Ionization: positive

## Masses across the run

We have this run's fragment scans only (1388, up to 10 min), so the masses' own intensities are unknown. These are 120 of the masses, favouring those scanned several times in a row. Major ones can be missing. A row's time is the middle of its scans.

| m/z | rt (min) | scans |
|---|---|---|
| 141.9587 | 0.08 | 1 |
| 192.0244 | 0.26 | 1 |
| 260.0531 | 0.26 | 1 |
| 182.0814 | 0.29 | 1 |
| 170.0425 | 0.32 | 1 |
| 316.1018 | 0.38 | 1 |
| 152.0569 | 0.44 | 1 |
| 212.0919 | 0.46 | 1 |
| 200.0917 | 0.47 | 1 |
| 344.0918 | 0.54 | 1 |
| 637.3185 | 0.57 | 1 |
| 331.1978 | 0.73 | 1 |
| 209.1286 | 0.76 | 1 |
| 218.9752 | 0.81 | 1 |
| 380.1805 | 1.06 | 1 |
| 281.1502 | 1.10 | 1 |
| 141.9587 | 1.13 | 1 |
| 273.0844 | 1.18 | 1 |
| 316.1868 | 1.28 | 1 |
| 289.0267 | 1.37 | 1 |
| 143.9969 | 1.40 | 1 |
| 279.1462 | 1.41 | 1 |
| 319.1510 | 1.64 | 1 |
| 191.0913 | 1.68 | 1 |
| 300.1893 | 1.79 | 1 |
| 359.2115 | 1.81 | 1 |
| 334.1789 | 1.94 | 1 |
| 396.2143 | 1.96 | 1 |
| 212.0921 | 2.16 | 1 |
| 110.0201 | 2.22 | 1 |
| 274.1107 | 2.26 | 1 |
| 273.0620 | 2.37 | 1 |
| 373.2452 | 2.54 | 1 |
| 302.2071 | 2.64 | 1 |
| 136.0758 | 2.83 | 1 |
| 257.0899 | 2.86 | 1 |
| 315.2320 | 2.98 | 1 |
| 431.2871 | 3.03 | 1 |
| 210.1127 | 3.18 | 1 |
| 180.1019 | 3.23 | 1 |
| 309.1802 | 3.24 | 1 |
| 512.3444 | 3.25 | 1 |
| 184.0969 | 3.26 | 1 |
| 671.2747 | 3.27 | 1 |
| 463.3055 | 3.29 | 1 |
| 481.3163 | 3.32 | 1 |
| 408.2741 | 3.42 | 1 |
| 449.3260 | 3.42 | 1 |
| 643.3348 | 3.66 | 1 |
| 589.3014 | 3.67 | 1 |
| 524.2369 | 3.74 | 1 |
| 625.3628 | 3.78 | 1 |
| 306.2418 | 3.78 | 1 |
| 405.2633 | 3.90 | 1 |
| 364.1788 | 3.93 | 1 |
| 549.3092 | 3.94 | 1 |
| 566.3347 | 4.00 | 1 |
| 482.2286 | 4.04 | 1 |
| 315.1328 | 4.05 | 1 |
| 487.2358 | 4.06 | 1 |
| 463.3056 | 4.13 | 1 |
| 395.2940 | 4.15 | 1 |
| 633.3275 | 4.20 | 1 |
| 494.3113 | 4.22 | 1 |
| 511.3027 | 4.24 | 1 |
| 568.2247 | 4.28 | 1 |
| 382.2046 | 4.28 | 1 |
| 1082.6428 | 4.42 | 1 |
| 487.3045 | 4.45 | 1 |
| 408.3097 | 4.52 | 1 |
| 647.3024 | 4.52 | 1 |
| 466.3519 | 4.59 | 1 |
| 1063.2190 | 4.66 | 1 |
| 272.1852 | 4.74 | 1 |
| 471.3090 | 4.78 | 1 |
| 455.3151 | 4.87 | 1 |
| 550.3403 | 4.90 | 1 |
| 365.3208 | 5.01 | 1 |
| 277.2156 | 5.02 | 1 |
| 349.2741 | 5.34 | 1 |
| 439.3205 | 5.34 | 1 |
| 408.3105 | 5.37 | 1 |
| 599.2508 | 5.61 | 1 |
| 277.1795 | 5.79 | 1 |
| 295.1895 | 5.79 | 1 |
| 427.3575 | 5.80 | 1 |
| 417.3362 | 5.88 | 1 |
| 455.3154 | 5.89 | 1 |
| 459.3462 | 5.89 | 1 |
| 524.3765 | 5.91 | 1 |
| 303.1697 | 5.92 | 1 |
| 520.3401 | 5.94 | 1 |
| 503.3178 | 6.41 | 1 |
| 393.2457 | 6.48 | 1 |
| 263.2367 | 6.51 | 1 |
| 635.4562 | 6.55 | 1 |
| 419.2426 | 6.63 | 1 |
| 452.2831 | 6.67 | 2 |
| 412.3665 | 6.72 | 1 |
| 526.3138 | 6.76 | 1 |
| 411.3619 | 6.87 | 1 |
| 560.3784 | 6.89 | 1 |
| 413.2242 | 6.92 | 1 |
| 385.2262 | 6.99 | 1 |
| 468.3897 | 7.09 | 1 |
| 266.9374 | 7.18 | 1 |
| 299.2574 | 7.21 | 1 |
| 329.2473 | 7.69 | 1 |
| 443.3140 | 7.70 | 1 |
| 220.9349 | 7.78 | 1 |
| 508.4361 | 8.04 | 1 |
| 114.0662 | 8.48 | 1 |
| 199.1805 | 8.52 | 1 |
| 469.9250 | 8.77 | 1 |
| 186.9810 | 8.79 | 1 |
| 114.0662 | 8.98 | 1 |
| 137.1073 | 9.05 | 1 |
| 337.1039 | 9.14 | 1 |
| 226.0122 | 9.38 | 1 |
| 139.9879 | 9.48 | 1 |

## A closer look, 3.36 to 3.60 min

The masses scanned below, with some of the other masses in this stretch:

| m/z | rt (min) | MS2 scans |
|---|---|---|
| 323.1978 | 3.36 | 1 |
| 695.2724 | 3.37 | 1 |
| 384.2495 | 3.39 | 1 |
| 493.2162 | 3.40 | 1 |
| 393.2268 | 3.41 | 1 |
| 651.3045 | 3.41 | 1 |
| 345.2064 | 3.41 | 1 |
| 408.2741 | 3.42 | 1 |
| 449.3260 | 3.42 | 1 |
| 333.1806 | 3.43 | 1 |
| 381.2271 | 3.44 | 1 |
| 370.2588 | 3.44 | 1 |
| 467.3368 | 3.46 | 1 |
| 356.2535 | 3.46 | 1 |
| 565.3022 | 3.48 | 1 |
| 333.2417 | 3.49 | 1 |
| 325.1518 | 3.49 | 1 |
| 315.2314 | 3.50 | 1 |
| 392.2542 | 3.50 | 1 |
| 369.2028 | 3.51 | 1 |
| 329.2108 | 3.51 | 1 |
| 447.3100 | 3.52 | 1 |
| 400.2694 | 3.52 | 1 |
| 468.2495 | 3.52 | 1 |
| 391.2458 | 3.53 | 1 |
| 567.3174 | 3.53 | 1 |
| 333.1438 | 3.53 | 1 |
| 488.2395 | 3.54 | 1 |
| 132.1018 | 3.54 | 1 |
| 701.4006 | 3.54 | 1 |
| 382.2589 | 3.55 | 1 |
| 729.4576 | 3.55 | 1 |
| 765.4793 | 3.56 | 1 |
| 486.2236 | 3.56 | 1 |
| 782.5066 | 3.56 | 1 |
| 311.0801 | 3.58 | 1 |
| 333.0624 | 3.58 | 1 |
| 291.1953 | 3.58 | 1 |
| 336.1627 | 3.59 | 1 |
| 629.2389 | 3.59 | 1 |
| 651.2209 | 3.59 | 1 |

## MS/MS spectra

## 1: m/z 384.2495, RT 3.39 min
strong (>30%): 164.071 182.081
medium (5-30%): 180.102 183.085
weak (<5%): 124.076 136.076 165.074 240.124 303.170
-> Tentative composition C19H34N3O5+. A better scan would help confirm this. Confidence 0.76.

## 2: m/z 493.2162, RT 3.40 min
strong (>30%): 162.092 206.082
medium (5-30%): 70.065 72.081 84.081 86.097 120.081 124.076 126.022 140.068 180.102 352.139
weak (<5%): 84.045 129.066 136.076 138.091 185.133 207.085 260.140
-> Low-mass fragments fit 124.076 C7H10NO+, 120.081 C8H10N+, 86.097 C5H12N+, 72.081 C4H10N+, 70.065 C4H8N+. Often a marker: 86.097 (leucine or isoleucine immonium); isomers are possible.

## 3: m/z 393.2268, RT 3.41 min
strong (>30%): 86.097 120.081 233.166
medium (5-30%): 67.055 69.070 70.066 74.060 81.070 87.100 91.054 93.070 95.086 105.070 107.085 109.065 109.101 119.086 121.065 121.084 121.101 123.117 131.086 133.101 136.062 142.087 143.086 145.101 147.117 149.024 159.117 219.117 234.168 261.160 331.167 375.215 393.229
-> Low-mass fragments fit 120.081 C8H10N+, 107.085 C8H11+, 95.086 C7H11+, 86.097 C5H12N+, 81.070 C6H9+. Often a marker: 120.081 (phenylalanine immonium), 86.097 (leucine or isoleucine immonium); isomers are possible.

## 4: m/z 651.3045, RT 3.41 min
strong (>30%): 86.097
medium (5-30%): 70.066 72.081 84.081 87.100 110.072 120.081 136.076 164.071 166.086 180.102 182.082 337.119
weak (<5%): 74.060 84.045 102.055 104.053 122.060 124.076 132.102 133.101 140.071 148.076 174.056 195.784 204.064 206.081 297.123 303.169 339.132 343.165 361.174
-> Tentative composition C34H43N4O9+. This ion alone may not settle the call. Confidence 0.55.

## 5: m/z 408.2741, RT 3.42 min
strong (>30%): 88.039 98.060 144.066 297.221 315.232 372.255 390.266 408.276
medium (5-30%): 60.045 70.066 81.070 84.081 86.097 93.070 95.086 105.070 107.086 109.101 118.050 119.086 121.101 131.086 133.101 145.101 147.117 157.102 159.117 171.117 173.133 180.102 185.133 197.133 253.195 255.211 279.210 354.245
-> The ion is C23H38NO5+. Confidence 0.98. Class: Steroids and steroid derivatives.

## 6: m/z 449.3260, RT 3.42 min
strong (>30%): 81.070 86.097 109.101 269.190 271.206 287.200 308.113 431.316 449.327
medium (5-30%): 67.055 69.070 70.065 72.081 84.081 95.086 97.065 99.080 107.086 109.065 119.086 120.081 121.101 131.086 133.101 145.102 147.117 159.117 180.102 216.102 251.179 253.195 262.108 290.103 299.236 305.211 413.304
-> Precursor loses H2O to 431.316, 2 H2O to 413.304. Low-mass fragments fit 109.101 C8H13+, 95.086 C7H11+, 86.097 C5H12N+, 81.070 C6H9+, 70.065 C4H8N+. Often a marker: 86.097 (leucine or isoleucine immonium), 70.065 (proline immonium); isomers are possible.

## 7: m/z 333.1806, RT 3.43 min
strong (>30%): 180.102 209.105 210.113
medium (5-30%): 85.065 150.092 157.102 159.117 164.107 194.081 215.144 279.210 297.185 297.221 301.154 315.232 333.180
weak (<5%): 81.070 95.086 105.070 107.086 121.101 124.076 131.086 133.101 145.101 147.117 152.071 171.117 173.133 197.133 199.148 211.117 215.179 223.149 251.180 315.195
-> Tentative composition C18H25N2O4+. Confidence 0.52.

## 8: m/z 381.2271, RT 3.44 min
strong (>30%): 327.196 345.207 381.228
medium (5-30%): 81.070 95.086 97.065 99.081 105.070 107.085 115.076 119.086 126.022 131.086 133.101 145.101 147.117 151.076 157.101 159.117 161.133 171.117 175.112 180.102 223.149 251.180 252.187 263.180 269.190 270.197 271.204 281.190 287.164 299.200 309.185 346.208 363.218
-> The ion is C21H33O6+. Confidence 0.95. Class: Steroids and steroid derivatives.

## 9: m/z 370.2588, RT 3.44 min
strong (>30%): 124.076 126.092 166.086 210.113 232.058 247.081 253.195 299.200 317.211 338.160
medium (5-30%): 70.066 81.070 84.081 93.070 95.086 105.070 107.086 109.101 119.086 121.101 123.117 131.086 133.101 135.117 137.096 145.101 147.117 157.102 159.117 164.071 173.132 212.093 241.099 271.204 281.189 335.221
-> The ion is C20H36NO5+. Confidence 1.00.

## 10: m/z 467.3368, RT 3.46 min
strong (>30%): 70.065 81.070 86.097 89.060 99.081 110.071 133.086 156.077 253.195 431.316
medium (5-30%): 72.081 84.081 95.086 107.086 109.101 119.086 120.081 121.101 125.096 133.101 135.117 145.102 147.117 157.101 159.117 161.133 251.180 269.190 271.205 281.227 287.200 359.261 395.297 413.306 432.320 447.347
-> Precursor loses 2 H2O to 431.316, 3 H2O to 413.306. Low-mass fragments fit 89.060 C4H9O2+, 86.097 C5H12N+, 81.070 C6H9+, 72.081 C4H10N+, 70.065 C4H8N+. Often a marker: 89.060 (polyethylene glycol unit), 86.097 (leucine or isoleucine immonium), 70.065 (proline immonium); isomers are possible.

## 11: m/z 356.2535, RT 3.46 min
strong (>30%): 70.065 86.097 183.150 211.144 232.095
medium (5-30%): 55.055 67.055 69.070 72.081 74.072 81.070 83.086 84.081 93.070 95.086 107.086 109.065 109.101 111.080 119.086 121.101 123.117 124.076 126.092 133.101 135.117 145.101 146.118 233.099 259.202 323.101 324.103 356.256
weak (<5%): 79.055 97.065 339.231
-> Ion C18H34N3O4+, likely [M+H]+ of C18H33N3O4; structure open. Confidence 0.97.

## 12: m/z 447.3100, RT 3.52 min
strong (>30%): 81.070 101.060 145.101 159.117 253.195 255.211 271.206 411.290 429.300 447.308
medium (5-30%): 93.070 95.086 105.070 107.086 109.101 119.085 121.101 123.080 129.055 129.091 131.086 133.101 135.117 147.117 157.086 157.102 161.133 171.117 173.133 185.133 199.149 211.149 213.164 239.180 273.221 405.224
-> The ion is C27H43O5+. Confidence 0.99.

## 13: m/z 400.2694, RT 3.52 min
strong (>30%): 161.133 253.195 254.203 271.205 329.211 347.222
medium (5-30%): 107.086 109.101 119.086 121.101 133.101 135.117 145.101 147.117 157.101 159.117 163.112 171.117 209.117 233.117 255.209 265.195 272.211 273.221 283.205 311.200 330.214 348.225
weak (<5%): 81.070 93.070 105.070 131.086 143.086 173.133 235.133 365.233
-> Tentatively CC12CCC(O)CC1CCC1C2C(O)CC2(C)C1CCC2(O)C(O)C(=O)O or a related isomer (C21H34O6, [M+NH4]+). Confidence 0.52. Class: Steroids and steroid derivatives.
Candidates for C21H34O6 [M+NH4]+, with the chance of each:
CC12CCC(O)CC1CCC1C2C(O)CC2(C)C1CCC2(O)C(O)C(=O)O 0.25
not listed 0.75

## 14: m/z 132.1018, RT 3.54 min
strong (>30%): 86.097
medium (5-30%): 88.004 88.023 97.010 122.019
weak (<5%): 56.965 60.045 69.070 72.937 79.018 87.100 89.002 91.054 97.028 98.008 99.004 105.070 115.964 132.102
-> Ion C6H14NO2+, likely [M+H]+ of C6H13NO2; structure open. Confidence 0.98. Class: Carboxylic acids and derivatives.
Candidates for C6H13NO2 [M+H]+, with the chance of each:
Leucine, CC(C)CC(N)C(=O)O 0.50
Isoleucine, CCC(C)C(N)C(=O)O 0.08
Norleucine, CCCCC(N)C(=O)O 0.03
not listed 0.39

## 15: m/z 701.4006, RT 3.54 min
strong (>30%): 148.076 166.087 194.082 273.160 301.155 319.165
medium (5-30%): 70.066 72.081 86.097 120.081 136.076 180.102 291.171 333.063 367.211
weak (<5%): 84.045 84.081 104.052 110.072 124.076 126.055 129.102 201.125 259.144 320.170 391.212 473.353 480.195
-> Low-mass fragments fit 120.081 C8H10N+, 86.097 C5H12N+, 72.081 C4H10N+, 70.066 C4H8N+. Often a marker: 86.097 (leucine or isoleucine immonium), 70.066 (proline immonium); isomers are possible.

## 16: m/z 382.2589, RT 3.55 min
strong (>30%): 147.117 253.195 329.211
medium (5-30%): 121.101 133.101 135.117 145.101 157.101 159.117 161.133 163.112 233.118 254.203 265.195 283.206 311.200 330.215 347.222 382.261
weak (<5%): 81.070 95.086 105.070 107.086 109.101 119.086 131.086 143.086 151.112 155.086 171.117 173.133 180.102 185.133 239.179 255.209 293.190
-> Ion C21H36NO5+, likely [M+NH4]+ of C21H32O5; structure open. Confidence 0.93. Class: Steroids and steroid derivatives.

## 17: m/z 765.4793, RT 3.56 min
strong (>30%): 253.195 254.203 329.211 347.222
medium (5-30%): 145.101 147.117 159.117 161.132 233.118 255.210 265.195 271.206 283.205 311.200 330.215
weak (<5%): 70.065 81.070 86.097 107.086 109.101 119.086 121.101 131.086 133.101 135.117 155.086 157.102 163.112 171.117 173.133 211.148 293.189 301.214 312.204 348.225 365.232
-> Elutes with scan 13, and the two masses fit one molecule, C21H34O6, as [M+NH4]+ there and [2M+H]+ here. That would make the ion C42H69O12+.

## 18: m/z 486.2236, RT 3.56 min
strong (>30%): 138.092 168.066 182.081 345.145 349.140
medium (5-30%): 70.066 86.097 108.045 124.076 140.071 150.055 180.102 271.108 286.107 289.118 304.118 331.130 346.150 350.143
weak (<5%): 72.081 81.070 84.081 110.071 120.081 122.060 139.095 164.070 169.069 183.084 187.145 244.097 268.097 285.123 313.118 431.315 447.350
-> Ranked ion formulas (unconfirmed): C23H37NO8P+ 0.17; C25H32N3O7+ 0.15. Low-mass fragments fit 124.076 C7H10NO+, 86.097 C5H12N+, 70.066 C4H8N+.

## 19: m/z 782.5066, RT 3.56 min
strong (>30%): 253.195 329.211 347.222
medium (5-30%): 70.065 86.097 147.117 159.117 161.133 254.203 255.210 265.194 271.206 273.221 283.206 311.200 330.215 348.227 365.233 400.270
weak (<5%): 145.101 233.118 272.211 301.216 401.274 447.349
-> Appears at about the same time as scan 13, and together they fit one molecule, C21H34O6, as [M+NH4]+ there and [2M+NH4]+ here. The ion is then C42H72NO12+.

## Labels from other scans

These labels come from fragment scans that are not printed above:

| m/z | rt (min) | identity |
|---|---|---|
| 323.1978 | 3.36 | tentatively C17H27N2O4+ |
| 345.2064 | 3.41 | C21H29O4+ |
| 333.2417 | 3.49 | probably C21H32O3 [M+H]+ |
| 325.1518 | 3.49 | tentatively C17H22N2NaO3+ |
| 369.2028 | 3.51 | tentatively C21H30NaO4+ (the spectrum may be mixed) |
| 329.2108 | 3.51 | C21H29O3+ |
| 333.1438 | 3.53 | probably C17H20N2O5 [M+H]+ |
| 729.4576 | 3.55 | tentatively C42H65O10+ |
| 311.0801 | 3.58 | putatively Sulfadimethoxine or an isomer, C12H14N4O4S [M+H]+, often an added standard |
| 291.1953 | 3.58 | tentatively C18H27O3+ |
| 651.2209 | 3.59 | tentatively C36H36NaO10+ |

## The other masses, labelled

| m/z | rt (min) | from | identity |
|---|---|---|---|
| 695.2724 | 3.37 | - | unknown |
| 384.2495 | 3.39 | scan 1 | tentatively C19H34N3O5+ |
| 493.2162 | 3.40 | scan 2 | unknown |
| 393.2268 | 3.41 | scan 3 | unknown |
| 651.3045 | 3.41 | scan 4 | tentatively C34H43N4O9+ |
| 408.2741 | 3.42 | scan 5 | C23H38NO5+ |
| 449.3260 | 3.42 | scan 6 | unknown |
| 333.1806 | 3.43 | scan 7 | tentatively C18H25N2O4+ |
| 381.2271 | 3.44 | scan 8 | C21H33O6+ |
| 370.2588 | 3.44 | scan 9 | C20H36NO5+ |
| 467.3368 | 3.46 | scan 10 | unknown |
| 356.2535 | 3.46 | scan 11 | probably C18H33N3O4 [M+H]+ |
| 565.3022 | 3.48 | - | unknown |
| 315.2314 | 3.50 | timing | probably [M+H-H2O]+ of the molecule that gives 333.2417 (C21H32O3) |
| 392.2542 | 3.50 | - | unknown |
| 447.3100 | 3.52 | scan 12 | C27H43O5+ |
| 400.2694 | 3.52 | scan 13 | tentatively CC12CCC(O)CC1CCC1C2C(O)CC2(C)C1CCC2(O)C(O)C(=O)O or an isomer, C21H34O6 [M+NH4]+ |
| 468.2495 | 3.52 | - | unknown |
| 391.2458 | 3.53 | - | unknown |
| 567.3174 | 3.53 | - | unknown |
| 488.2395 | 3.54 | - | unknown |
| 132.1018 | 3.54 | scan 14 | probably C6H13NO2 [M+H]+ |
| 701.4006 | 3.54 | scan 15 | unknown |
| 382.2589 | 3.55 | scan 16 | probably C21H32O5 [M+NH4]+ |
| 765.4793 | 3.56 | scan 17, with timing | probably [2M+H]+ of the molecule that gives 400.2694 (C21H34O6) |
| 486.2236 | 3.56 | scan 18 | unknown |
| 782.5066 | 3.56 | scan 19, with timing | probably [2M+NH4]+ of the molecule that gives 400.2694 (C21H34O6) |
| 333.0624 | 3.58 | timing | probably [M+Na]+ of the molecule that gives 311.0801 (putatively Sulfadimethoxine or an isomer), often an added standard |
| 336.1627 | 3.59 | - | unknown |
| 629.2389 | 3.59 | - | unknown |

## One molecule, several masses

- At 3.49 min, 2 masses probably come from one molecule, C21H32O3: 333.2417 [M+H]+ and 315.2314 [M+H-H2O]+.
- At 3.52 min, 3 masses probably come from one molecule, tentatively CC12CCC(O)CC1CCC1C2C(O)CC2(C)C1CCC2(O)C(O)C(=O)O or an isomer (C21H34O6): 400.2694 [M+NH4]+, 765.4793 [2M+H]+ and 782.5066 [2M+NH4]+.
- At 3.58 min, 2 masses probably come from one molecule, putatively Sulfadimethoxine or an isomer (C12H14N4O4S), often an added standard: 311.0801 [M+H]+ and 333.0624 [M+Na]+.